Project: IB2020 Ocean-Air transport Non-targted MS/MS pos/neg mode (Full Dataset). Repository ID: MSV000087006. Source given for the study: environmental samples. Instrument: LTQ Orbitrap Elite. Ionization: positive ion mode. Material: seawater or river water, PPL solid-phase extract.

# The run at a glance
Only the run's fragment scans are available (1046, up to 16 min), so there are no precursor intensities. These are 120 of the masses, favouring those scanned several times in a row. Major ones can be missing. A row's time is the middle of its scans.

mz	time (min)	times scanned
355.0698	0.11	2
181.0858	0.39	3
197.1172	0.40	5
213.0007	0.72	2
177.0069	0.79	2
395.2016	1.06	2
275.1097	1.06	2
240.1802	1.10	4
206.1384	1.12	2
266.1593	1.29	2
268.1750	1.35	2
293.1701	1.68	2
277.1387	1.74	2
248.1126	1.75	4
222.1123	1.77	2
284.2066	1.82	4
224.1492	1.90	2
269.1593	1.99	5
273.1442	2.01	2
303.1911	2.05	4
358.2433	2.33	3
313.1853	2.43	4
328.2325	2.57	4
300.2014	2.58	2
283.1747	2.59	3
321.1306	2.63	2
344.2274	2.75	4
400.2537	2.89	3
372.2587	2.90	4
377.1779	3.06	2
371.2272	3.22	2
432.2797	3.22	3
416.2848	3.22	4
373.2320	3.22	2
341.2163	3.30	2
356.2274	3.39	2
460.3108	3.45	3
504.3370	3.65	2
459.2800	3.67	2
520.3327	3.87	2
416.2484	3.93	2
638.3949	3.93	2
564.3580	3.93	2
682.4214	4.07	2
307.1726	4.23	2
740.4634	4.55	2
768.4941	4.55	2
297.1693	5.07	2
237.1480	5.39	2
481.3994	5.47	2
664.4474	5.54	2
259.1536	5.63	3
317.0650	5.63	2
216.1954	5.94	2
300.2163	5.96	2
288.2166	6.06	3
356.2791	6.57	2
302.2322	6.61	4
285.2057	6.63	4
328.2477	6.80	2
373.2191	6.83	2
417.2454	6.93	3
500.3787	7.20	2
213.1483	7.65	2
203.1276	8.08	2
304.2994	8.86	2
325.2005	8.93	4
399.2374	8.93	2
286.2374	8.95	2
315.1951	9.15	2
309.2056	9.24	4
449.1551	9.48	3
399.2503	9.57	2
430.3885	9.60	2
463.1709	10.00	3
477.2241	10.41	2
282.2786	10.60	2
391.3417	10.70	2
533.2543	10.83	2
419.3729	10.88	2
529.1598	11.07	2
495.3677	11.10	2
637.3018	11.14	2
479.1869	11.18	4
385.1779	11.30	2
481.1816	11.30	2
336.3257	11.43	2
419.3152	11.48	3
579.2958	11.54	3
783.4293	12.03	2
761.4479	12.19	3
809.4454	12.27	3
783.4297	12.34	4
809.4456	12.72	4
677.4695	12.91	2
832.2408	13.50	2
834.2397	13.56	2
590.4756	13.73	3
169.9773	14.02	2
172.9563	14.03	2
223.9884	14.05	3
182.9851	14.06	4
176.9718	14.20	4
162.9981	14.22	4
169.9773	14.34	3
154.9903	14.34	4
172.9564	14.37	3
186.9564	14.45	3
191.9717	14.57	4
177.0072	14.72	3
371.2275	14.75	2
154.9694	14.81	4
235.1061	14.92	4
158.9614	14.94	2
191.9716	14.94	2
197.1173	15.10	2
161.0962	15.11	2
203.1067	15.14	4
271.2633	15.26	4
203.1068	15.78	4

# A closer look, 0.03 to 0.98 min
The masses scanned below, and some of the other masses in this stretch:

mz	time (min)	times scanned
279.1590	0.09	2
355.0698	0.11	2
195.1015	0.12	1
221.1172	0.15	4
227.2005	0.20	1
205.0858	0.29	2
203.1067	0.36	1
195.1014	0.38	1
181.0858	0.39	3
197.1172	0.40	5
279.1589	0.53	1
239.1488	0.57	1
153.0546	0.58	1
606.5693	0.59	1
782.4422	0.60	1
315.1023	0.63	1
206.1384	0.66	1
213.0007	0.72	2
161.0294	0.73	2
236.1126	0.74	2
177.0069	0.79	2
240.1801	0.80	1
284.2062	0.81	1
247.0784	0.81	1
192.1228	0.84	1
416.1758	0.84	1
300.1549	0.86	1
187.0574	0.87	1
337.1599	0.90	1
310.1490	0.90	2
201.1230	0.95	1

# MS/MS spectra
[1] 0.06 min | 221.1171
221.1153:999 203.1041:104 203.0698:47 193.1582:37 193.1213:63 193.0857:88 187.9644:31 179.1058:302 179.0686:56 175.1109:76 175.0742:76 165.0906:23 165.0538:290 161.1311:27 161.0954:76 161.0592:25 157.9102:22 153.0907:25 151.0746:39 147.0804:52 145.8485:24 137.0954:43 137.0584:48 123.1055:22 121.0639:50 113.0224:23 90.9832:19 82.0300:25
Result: Likely formula C13H16O3 ([M+H]+, ion C13H17O3+). Confidence 0.77.
Fragment ions: 221.1153 = precursor | 193.1213 = C12H17O2+ | 193.0857 = C11H13O3+ | 179.1058 = C11H15O2+ | 179.0686 = C10H11O3+ | 175.1109 = C12H15O+ | 175.0742 = C11H11O2+ | 165.0906 = C10H13O2+ | 165.0538 = C9H9O3+ | 161.0954 = C11H13O+ | 161.0592 = C10H9O2+ | 153.0907 = C9H13O2+ | 151.0746 = C9H11O2+ | 147.0804 = C10H11O+ | 137.0954 = C9H13O+ | 137.0584 = C8H9O2+ | 121.0639 = C8H9O+ | 113.0224 = C5H5O3+

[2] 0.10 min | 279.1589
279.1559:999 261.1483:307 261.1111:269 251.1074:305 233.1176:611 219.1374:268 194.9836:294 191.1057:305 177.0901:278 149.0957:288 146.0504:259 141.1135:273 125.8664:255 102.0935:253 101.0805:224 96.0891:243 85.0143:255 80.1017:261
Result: Best ion formula, uncertain: C16H23O4+.

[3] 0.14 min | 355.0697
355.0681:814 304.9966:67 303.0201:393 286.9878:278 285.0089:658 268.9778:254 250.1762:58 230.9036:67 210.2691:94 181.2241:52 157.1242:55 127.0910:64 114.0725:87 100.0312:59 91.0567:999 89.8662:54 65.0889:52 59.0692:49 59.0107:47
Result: Reads as siloxane background ion. This scan alone may not settle the call. Confidence 0.93.

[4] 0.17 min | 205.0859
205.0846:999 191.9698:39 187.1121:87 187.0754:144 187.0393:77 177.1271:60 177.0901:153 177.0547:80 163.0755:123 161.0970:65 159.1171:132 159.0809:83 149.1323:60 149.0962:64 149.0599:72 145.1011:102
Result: Ion formula C12H13O3+; adduct and structure open. This scan alone may not settle the call. Confidence 0.98.
Fragment ions: 205.0846 = precursor | 187.0754 = C12H11O2+ | 177.0901 = C11H13O2+ | 177.0547 = C10H9O3+ | 163.0755 = C10H11O2+ | 149.0962 = C10H13O+ | 149.0599 = C9H9O2+

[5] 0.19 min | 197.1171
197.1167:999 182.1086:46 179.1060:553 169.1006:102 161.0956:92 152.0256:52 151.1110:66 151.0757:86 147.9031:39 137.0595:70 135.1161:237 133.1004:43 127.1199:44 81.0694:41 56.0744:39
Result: Likely Loliolide, CC1(C)CC(O)CC2(C)OC(=O)C=C12 or a close isomer (C11H16O3, [M+H]+). Confidence 0.79.
Ranked candidates for C11H16O3 [M+H]+: Loliolide, CC1(C)CC(O)CC2(C)OC(=O)C=C12 0.44 | other 0.56
Fragment ions: 197.1167 = precursor | 179.1060 = C11H15O2+ | 161.0956 = C11H13O+ | 151.1110 = C10H15O+ | 137.0595 = C8H9O2+ | 135.1161 = C10H15+ | 133.1004 = C10H13+ | 81.0694 = C6H9+

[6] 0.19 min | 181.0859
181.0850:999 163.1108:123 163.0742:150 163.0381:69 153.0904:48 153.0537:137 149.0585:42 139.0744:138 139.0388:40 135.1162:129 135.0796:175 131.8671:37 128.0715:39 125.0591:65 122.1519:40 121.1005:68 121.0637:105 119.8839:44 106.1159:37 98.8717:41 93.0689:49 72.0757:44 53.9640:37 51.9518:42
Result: Likely formula C10H12O3 ([M+H]+, ion C10H13O3+). Confidence 0.81.
Fragment ions: 181.0850 = precursor | 163.0742 = C10H11O2+ | 153.0904 = C9H13O2+ | 153.0537 = C8H9O3+ | 149.0585 = C9H9O2+ | 139.0744 = C8H11O2+ | 139.0388 = C7H7O3+ | 135.0796 = C9H11O+ | 125.0591 = C7H9O2+ | 121.0637 = C8H9O+ | 93.0689 = C7H9+

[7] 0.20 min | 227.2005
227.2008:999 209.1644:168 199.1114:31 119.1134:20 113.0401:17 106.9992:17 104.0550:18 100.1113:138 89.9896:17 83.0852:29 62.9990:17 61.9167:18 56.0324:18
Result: Best ion formula, uncertain: C14H27O2+. The call may need more than this one scan.

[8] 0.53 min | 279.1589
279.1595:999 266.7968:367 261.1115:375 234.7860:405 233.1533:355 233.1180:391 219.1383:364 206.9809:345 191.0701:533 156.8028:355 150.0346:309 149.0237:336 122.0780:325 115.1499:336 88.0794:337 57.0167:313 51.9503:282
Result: Best ion formula, uncertain: C16H23O4+.

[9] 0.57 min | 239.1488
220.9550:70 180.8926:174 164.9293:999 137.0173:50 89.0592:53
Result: Ion formula C10H23O6+; adduct and structure open. This scan alone may not settle the call. Much of the strong signal is not assigned to this ion.

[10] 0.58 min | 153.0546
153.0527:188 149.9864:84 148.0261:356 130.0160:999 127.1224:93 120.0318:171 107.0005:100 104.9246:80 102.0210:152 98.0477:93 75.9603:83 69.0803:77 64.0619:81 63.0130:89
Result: Ion formula C8H9O3+; adduct and structure open. This scan alone may not settle the call.

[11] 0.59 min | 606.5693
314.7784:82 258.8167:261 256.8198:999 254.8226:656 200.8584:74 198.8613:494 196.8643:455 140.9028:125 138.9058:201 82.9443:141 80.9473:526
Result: Reads as inorganic or metal-containing ion. Confidence 0.80.

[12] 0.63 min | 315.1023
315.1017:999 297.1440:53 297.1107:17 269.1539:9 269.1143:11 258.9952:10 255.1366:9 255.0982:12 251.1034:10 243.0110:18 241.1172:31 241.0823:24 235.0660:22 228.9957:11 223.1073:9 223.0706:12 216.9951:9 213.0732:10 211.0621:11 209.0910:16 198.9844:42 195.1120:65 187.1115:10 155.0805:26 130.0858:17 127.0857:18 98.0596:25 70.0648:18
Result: Small ions: 130.0858 C6H12NO2+, 98.0596 C5H8NO+, 70.0648 C4H8N+. Possible markers: 70.0648 (proline immonium).

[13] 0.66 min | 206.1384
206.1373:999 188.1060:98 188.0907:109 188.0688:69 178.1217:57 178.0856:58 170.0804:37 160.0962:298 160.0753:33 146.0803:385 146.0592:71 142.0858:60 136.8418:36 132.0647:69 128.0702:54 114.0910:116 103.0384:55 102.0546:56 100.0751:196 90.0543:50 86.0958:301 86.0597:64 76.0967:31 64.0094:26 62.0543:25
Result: Tentatively CC(C)CC(NC(C)C(O)O)C(=O)O or a related isomer (C9H19NO4, [M+H]+). Confidence 0.60.
Ranked candidates for C9H19NO4 [M+H]+: CC(C)CC(NC(C)C(O)O)C(=O)O 0.37 | CCC(C)C(NC(C)C(O)O)C(=O)O 0.08 | other 0.55
Fragment ions: 206.1373 = precursor | 160.0962 = C7H14NO3+ | 146.0803 = C6H12NO3+ | 142.0858 = C7H12NO2+ | 132.0647 = C5H10NO3+ | 128.0702 = C6H10NO2+ | 114.0910 = C6H12NO+ | 103.0384 = C4H7O3+ | 102.0546 = C4H8NO2+ | 100.0751 = C5H10NO+ | 90.0543 = C3H8NO2+ | 86.0958 = C5H12N+ | 86.0597 = C4H8NO+

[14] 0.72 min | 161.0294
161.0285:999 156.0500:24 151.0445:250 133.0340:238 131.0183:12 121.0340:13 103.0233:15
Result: Reads as magnesium adduct ion (MgC4H9O5+). Confidence 0.55.

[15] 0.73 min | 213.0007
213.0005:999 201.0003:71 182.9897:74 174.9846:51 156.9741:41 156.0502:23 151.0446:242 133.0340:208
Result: Losses from the precursor: CH2O to 182.9897, HPO3 to 133.0340.

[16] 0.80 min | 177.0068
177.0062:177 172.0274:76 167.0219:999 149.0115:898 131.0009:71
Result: Reads as metal adduct ion. Confidence 0.89.

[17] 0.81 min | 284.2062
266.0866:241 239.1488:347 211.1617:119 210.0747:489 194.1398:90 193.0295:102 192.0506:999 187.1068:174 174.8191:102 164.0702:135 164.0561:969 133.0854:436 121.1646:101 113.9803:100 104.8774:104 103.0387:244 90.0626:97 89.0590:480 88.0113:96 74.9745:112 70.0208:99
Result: Ion formula C12H30NO6+; adduct and structure open. This scan alone may not settle the call.

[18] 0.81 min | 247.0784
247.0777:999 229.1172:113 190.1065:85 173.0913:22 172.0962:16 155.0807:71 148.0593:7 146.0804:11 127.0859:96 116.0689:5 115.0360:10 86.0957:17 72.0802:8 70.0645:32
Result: Small ions: 173.0913 C7H13N2O3+, 155.0807 C7H11N2O2+, 127.0859 C6H11N2O+, 72.0802 C4H10N+, 70.0645 C4H8N+. Possible markers: 70.0645 (proline immonium).

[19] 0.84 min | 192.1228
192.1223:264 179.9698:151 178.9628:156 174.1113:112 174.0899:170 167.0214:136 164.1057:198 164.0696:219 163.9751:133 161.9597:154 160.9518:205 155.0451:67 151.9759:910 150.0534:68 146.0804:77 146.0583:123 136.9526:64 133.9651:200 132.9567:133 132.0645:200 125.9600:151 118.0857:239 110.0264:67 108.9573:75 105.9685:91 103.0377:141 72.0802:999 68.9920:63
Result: Likely formula C8H17NO4 ([M+H]+, ion C8H18NO4+).

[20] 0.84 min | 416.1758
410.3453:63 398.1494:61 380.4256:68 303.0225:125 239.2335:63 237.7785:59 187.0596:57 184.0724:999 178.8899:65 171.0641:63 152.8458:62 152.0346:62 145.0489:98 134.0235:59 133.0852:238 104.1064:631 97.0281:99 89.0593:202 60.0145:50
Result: Small ions: 145.0489 C6H9O4+, 133.0852 C6H13O3+, 104.1064 C5H14NO+, 97.0281 C5H5O2+, 89.0593 C4H9O2+. Possible markers: 133.0852 (polyethylene glycol unit), 104.1064 (choline), 89.0593 (polyethylene glycol unit).

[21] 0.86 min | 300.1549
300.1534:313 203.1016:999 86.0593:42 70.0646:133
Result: Likely formula C13H21N3O5 ([M+H]+, ion C13H22N3O5+). Confidence 1.00. Likely class: Carboxylic acids and derivatives.
Ranked candidates for C13H21N3O5 [M+H]+: CC(NC(=O)C1CC(O)CN1C(=O)C1CCCN1)C(=O)O (in silico) 0.21 | other 0.79
Fragment ions: 300.1534 = precursor | 203.1016 = C8H15N2O4+ | 86.0593 = C4H8NO+ | 70.0646 = C4H8N+

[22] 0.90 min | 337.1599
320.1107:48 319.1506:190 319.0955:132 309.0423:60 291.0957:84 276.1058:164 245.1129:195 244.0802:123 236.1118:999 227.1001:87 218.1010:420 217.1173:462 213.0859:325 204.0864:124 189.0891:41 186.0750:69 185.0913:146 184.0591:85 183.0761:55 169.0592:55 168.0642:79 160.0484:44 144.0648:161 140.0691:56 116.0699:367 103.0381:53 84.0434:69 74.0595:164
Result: Likely formula C13H24N2O8 ([M+H]+, ion C13H25N2O8+). Confidence 0.97. Likely class: Carboxylic acids and derivatives.
Ranked candidates for C13H24N2O8 [M+H]+: COC(=O)CCC(NC(=O)C(N)C(C)O)C(=O)OCC(O)CO (in silico) 0.16 | other 0.84
Fragment ions: 276.1058 = C11H18NO7+ | 245.1129 = C10H17N2O5+ | 244.0802 = C10H14NO6+ | 236.1118 = C9H18NO6+ | 218.1010 = C9H16NO5+ | 217.1173 = C9H17N2O4+ | 204.0864 = C8H14NO5+ | 186.0750 = C8H12NO4+ | 185.0913 = C8H13N2O3+ | 184.0591 = C8H10NO4+ | 183.0761 = C8H11N2O3+ | 169.0592 = C7H9N2O3+ | 168.0642 = C8H10NO3+ | 144.0648 = C6H10NO3+ | 140.0691 = C7H10NO2+ | 116.0699 = C5H10NO2+ | 103.0381 = C4H7O3+ | 84.0434 = C4H6NO+ | 74.0595 = C3H8NO+

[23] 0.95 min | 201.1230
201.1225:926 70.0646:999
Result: Ion formula C9H17N2O3+; adduct and structure open. Confidence 0.99.
Fragment ions: 201.1225 = precursor | 70.0646 = C4H8N+

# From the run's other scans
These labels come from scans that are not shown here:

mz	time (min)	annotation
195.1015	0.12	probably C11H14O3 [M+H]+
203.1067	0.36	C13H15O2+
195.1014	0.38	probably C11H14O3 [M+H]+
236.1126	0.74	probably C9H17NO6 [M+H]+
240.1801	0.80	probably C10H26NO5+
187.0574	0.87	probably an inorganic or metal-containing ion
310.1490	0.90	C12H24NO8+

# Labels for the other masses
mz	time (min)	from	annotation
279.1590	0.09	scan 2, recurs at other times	tentatively C16H23O4+ (perhaps background, or a peak's tail)
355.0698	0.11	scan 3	probably a siloxane background ion
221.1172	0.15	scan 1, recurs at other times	probably C13H16O3 [M+H]+ (perhaps background, or a peak's tail)
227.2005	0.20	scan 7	tentatively C14H27O2+
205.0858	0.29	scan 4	probably C12H13O3+
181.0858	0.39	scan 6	probably C10H12O3 [M+H]+
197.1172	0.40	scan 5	likely Loliolide or an isomer, C11H16O3 [M+H]+
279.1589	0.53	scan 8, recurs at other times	tentatively C16H23O4+ (perhaps background, or a peak's tail)
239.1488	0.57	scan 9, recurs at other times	probably C10H23O6+ (the spectrum may be mixed) (perhaps background, or a peak's tail)
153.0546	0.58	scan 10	probably C8H9O3+
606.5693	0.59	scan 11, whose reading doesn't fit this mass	no label
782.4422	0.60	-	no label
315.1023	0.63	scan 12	no label
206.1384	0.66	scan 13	tentatively CC(C)CC(NC(C)C(O)O)C(=O)O or an isomer, C9H19NO4 [M+H]+
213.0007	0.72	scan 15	no label
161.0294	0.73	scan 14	probably a magnesium adduct ion
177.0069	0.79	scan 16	probably a metal adduct ion
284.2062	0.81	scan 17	probably C12H30NO6+
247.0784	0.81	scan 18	no label
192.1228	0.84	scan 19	probably C8H17NO4 [M+H]+
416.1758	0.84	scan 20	no label
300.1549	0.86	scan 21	probably C13H21N3O5 [M+H]+
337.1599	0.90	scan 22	probably C13H24N2O8 [M+H]+
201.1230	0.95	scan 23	C9H17N2O3+